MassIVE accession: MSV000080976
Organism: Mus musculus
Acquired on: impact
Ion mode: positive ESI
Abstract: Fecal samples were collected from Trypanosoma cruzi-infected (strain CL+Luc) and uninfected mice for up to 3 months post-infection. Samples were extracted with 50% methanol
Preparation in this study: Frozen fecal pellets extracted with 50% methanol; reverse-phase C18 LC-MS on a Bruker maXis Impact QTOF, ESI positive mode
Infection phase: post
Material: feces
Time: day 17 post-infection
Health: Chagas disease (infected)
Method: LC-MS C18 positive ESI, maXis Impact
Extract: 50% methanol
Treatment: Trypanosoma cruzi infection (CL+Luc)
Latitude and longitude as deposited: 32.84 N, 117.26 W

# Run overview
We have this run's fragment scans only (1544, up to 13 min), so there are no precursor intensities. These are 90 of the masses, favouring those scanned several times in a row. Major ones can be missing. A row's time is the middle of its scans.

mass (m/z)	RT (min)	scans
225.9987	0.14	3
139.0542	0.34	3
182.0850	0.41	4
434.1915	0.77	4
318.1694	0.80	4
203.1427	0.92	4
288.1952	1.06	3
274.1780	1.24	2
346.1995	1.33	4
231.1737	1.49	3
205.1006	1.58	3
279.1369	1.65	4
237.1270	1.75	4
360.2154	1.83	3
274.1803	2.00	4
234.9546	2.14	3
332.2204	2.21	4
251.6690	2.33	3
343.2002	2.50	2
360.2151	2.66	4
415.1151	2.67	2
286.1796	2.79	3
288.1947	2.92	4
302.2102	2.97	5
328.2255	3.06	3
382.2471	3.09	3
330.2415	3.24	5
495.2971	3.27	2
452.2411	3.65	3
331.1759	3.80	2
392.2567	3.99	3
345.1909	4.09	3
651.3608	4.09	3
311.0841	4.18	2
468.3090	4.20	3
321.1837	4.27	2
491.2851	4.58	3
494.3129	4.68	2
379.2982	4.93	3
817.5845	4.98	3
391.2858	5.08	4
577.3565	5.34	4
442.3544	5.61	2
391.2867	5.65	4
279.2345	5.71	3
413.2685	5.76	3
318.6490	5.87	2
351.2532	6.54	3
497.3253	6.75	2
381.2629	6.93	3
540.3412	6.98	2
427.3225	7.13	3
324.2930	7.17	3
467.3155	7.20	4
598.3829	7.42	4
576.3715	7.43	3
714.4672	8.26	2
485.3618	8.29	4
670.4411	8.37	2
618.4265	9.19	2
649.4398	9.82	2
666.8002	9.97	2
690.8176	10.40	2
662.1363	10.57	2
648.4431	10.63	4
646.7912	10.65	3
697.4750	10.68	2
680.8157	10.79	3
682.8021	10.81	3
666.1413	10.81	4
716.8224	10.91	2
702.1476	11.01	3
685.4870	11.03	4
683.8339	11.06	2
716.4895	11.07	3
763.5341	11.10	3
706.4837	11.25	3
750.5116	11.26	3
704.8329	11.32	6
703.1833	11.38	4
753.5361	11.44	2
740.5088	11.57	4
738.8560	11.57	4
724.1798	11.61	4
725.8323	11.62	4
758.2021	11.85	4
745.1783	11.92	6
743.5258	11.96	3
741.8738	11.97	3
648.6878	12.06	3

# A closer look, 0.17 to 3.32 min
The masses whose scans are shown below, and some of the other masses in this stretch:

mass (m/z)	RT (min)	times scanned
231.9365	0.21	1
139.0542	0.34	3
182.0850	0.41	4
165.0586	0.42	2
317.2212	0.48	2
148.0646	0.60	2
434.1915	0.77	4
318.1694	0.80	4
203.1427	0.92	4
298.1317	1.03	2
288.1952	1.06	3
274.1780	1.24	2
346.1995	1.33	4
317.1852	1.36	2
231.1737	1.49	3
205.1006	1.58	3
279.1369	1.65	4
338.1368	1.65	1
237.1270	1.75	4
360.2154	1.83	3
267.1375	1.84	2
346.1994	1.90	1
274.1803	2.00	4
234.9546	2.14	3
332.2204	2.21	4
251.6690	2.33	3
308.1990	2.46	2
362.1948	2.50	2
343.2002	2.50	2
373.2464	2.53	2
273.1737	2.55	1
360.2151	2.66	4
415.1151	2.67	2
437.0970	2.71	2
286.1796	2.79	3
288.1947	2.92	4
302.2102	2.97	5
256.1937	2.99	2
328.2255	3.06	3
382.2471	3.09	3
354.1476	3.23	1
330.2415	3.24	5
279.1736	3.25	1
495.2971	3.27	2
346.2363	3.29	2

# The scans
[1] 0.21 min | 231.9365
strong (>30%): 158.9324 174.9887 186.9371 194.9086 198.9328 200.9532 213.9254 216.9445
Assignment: Reads as inorganic or metal-containing ion. This scan alone may not settle the call. (p = 0.78)

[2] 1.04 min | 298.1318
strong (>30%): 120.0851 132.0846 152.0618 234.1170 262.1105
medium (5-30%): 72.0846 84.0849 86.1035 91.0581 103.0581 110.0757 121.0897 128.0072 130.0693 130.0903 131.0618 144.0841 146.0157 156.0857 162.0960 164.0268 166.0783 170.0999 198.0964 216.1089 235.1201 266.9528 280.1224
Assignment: Best ion formula, uncertain: C14H20NO6+. This scan alone may not settle the call. Some main peaks are unassigned, so the spectrum may be mixed.

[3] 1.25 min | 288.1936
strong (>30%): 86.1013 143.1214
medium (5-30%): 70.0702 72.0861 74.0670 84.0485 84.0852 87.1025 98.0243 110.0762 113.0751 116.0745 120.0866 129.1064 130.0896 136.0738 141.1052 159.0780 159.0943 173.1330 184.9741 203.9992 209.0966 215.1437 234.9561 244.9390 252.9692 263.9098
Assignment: C13H26N3O4+; most likely C13H25N3O4 as [M+H]+. No structure assigned. Some main peaks are unassigned, so the spectrum may be mixed.

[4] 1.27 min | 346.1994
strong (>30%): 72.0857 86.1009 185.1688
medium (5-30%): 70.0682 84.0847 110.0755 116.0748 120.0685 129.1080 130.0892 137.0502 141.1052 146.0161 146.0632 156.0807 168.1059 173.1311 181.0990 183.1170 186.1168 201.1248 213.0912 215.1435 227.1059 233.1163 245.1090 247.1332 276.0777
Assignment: Composition C15H28N3O6+; not identified further. This scan alone may not settle the call. Some main peaks are unassigned, so the spectrum may be mixed.

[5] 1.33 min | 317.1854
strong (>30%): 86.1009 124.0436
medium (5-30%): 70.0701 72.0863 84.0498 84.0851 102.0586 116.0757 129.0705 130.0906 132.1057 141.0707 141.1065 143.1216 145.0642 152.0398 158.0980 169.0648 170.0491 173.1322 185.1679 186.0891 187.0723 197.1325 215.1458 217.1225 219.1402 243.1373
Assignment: Best ion formula, uncertain: C13H25N4O5+. The call may need more than this one scan. Some main peaks are unassigned, so the spectrum may be mixed.

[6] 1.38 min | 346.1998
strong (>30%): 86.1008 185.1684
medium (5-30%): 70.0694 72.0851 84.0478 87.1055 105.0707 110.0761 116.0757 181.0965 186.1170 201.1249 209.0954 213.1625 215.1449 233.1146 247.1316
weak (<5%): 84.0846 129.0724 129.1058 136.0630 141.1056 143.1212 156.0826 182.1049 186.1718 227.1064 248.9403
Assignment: Composition C15H28N3O6+; not identified further. This scan alone may not settle the call. Some main peaks are unassigned, so the spectrum may be mixed.

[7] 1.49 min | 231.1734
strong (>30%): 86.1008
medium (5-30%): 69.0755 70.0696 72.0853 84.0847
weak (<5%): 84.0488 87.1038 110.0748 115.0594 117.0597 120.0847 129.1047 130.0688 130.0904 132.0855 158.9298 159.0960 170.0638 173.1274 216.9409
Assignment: Best ion formula, uncertain: C11H23N2O3+. The call may need more than this one scan. Some main peaks are unassigned, so the spectrum may be mixed.

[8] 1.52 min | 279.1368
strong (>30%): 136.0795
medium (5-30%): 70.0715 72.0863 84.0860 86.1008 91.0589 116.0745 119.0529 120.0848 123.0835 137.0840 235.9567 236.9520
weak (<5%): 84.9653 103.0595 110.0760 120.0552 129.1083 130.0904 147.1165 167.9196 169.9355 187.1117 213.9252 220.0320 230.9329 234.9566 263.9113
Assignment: Best ion formula, uncertain: C14H19N2O4+. This scan alone may not settle the call. Some main peaks are unassigned, so the spectrum may be mixed.

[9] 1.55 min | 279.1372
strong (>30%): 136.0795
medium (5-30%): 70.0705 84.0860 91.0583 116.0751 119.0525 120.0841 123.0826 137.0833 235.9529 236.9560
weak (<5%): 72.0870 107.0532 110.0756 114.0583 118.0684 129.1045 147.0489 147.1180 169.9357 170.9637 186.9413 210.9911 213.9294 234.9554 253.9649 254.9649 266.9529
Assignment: Best ion formula, uncertain: C14H19N2O4+. This scan alone may not settle the call. Some main peaks are unassigned, so the spectrum may be mixed.

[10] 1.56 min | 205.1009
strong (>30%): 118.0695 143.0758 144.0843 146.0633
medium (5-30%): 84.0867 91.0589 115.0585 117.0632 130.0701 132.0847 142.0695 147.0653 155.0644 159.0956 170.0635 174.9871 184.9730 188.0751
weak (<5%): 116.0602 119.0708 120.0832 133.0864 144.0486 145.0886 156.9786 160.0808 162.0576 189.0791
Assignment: C11H13N2O2+; most likely C11H12N2O2 as [M+H]+. No structure assigned. Some main peaks are unassigned, so the spectrum may be mixed.

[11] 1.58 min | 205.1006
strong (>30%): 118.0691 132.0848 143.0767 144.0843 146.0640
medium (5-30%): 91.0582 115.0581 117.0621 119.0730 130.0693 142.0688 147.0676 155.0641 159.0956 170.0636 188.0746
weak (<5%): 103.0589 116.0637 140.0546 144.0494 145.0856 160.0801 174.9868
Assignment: C11H13N2O2+; most likely C11H12N2O2 as [M+H]+. No structure assigned. Some main peaks are unassigned, so the spectrum may be mixed.

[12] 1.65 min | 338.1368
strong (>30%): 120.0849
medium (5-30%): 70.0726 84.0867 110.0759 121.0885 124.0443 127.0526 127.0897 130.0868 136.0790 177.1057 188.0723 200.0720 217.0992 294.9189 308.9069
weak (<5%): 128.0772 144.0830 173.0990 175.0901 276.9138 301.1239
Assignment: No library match. Candidate ion formulas, none certain: C16H21FN3O2S+ 0.21.

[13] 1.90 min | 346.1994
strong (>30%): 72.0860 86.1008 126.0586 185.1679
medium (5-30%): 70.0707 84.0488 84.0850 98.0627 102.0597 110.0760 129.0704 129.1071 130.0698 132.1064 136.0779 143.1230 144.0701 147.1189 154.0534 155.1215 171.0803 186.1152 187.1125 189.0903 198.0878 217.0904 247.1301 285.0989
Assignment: Best ion formula, uncertain: C15H28N3O6+. The call may need more than this one scan. Some main peaks are unassigned, so the spectrum may be mixed.

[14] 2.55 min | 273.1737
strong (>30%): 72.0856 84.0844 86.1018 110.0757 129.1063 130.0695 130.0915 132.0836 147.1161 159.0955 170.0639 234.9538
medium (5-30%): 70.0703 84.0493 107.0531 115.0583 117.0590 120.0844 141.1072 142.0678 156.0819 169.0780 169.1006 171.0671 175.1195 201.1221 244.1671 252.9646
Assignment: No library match. Formula: undetermined.

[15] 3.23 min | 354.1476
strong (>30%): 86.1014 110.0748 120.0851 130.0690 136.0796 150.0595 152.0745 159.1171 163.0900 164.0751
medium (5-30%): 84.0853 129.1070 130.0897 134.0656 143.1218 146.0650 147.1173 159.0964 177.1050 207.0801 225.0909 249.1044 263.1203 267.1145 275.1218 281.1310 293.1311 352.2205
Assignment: Best ion formula, uncertain: C19H20N3O4+. Some main peaks are unassigned, so the spectrum may be mixed.

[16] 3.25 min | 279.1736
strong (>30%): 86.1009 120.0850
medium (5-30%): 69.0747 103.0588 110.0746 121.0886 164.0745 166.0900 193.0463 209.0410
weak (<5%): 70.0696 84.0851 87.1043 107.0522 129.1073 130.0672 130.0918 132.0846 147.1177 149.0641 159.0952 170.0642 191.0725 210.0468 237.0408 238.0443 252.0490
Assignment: Best ion formula, uncertain: C15H23N2O3+. This scan alone may not settle the call. Some main peaks are unassigned, so the spectrum may be mixed.

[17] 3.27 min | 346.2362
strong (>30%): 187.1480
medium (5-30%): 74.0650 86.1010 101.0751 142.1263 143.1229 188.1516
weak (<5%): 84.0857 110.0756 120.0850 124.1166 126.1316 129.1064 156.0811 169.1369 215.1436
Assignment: C16H32N3O5+; most likely C16H31N3O5 as [M+H]+. No structure assigned. This scan alone may not settle the call. (p = 0.79).
Peak formulas, by exact mass:
- 187.1480 C14H19+

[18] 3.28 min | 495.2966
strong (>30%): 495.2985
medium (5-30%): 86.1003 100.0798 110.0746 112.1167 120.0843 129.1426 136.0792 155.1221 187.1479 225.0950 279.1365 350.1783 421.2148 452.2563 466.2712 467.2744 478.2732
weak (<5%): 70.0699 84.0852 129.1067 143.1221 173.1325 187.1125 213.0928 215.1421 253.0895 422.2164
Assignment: C28H39N4O4+; most likely C28H38N4O4 as [M+H]+. No structure assigned. (p = 0.89).
Peak formulas, by exact mass:
- 173.1325 C13H17+
- 187.1125 C13H15O+
- 187.1479 C14H19+
- 213.0928 C14H13O2+
- 215.1421 C10H19N2O3+
- 279.1365 C14H19N2O4+
- 350.1783 C22H24NO3+
- 421.2148 C25H29N2O4+ (C3H10N2 lost)
- 452.2563 C26H34N3O4+ (C2H5N lost)
- 466.2712 C27H36N3O4+ (CH3N lost)
- 478.2732 C28H36N3O4+ (NH3 lost)
- 495.2985 C28H39N4O4+ precursor
Structure candidates for C28H38N4O4 [M+H]+, most likely first:
- O=C1CC2NCCCNCCCCN(CCCN1)C(=O)CCc1ccc(O)c(c1)Oc1ccc2cc1 (in silico), p=0.14
- O=C1CC2NCCCNCCCCN(CCCN1)C(=O)C(Cc1ccc(O)cc1)c1cc2ccc1O (in silico), p=0.03
- not listed, p=0.83

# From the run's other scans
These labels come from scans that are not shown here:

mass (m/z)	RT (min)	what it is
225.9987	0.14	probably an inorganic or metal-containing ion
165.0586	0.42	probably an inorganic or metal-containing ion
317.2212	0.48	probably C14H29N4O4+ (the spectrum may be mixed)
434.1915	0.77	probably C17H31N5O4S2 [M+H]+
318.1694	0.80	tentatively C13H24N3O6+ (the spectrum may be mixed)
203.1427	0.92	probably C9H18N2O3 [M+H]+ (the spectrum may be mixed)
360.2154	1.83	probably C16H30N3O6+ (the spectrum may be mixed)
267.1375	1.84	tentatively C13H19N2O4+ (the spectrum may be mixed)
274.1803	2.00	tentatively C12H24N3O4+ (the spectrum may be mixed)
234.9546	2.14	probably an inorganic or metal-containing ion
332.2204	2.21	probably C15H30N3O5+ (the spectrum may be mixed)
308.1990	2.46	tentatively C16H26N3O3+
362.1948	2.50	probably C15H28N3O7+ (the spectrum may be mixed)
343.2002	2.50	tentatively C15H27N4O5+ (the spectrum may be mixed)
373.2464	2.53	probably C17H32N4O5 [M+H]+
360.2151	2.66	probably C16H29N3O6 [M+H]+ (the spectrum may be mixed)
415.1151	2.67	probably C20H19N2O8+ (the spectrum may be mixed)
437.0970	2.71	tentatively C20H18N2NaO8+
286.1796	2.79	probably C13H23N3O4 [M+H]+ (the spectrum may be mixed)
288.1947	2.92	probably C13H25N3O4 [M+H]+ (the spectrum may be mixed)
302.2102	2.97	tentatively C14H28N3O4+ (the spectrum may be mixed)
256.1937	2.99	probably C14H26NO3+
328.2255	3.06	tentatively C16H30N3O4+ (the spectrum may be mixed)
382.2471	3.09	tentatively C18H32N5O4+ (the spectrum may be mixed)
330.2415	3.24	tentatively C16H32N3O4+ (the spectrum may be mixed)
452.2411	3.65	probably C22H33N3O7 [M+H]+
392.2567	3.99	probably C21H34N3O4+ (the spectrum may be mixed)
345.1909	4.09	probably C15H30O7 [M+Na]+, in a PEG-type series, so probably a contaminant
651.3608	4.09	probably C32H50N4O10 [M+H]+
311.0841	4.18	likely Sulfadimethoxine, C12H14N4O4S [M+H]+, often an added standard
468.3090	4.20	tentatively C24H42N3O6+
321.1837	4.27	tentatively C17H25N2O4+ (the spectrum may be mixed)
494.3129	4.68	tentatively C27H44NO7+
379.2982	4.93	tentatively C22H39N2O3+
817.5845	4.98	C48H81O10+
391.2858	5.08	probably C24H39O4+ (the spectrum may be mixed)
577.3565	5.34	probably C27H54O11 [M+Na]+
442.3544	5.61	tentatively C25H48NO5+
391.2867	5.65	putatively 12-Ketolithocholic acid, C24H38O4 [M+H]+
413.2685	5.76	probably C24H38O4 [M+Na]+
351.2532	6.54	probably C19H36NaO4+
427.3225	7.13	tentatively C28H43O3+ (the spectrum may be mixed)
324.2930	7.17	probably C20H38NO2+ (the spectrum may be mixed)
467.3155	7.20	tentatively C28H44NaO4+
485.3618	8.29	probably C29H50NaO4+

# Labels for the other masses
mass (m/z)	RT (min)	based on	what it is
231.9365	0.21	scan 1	probably an inorganic or metal-containing ion
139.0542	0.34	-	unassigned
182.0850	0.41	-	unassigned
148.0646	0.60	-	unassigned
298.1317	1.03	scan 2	tentatively C14H20NO6+ (the spectrum may be mixed)
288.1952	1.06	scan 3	probably C13H25N3O4 [M+H]+ (the spectrum may be mixed)
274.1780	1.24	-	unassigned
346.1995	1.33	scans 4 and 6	probably C15H28N3O6+ (the spectrum may be mixed)
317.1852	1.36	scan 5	tentatively C13H25N4O5+ (the spectrum may be mixed)
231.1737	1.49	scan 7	tentatively C11H23N2O3+ (the spectrum may be mixed)
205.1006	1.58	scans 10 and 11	probably C11H12N2O2 [M+H]+ (the spectrum may be mixed)
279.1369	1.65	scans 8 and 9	tentatively C14H19N2O4+ (the spectrum may be mixed)
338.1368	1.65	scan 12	unassigned
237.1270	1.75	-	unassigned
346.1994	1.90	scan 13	tentatively C15H28N3O6+ (the spectrum may be mixed)
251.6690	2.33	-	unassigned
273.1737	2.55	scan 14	unassigned
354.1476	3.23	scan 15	tentatively C19H20N3O4+ (the spectrum may be mixed)
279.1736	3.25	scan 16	tentatively C15H23N2O3+ (the spectrum may be mixed)
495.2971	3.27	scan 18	probably C28H38N4O4 [M+H]+
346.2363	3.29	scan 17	probably C16H31N3O5 [M+H]+
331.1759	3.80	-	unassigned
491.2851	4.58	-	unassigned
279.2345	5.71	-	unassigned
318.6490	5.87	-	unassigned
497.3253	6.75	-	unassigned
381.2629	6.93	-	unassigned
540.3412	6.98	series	likely a PEG-type polymer or detergent, in a series 44.026 Da apart in neutral mass
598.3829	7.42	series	likely a PEG-type polymer or detergent, in a series 44.026 Da apart in neutral mass
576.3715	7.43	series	likely a PEG-type polymer or detergent, in a series 44.026 Da apart in neutral mass
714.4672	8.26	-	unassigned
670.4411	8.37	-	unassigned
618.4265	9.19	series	likely a PEG-type polymer or detergent, in a series 44.026 Da apart in neutral mass
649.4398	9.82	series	likely a PEG-type polymer or detergent, in a series 44.026 Da apart in neutral mass
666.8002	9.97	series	likely a PEG-type polymer or detergent, in a series 44.026 Da apart in neutral mass
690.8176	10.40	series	likely a PEG-type polymer or detergent, in a series 44.026 Da apart in neutral mass
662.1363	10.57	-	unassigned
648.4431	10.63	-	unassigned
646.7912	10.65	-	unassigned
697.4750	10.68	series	likely a PEG-type polymer or detergent, in a series 44.026 Da apart in neutral mass
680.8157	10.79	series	likely a PEG-type polymer or detergent, in a series 44.026 Da apart in neutral mass
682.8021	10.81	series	likely a PEG-type polymer or detergent, in a series 44.026 Da apart in neutral mass
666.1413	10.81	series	likely a PEG-type polymer or detergent, in a series 44.026 Da apart in neutral mass
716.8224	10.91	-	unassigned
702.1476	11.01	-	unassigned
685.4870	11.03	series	likely a PEG-type polymer or detergent, in a series 44.026 Da apart in neutral mass
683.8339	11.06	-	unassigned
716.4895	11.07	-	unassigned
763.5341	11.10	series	likely a PEG-type polymer or detergent, in a series 44.026 Da apart in neutral mass
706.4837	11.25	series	likely a PEG-type polymer or detergent, in a series 44.026 Da apart in neutral mass
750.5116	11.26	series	likely a PEG-type polymer or detergent, in a series 44.026 Da apart in neutral mass
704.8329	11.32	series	likely a PEG-type polymer or detergent, in a series 44.026 Da apart in neutral mass
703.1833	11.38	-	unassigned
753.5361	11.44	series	likely a PEG-type polymer or detergent, in a series 44.026 Da apart in neutral mass
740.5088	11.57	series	likely a PEG-type polymer or detergent, in a series 44.026 Da apart in neutral mass
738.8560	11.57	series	likely a PEG-type polymer or detergent, in a series 44.026 Da apart in neutral mass
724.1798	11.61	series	likely a PEG-type polymer or detergent, in a series 44.026 Da apart in neutral mass
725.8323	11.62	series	likely a PEG-type polymer or detergent, in a series 44.026 Da apart in neutral mass
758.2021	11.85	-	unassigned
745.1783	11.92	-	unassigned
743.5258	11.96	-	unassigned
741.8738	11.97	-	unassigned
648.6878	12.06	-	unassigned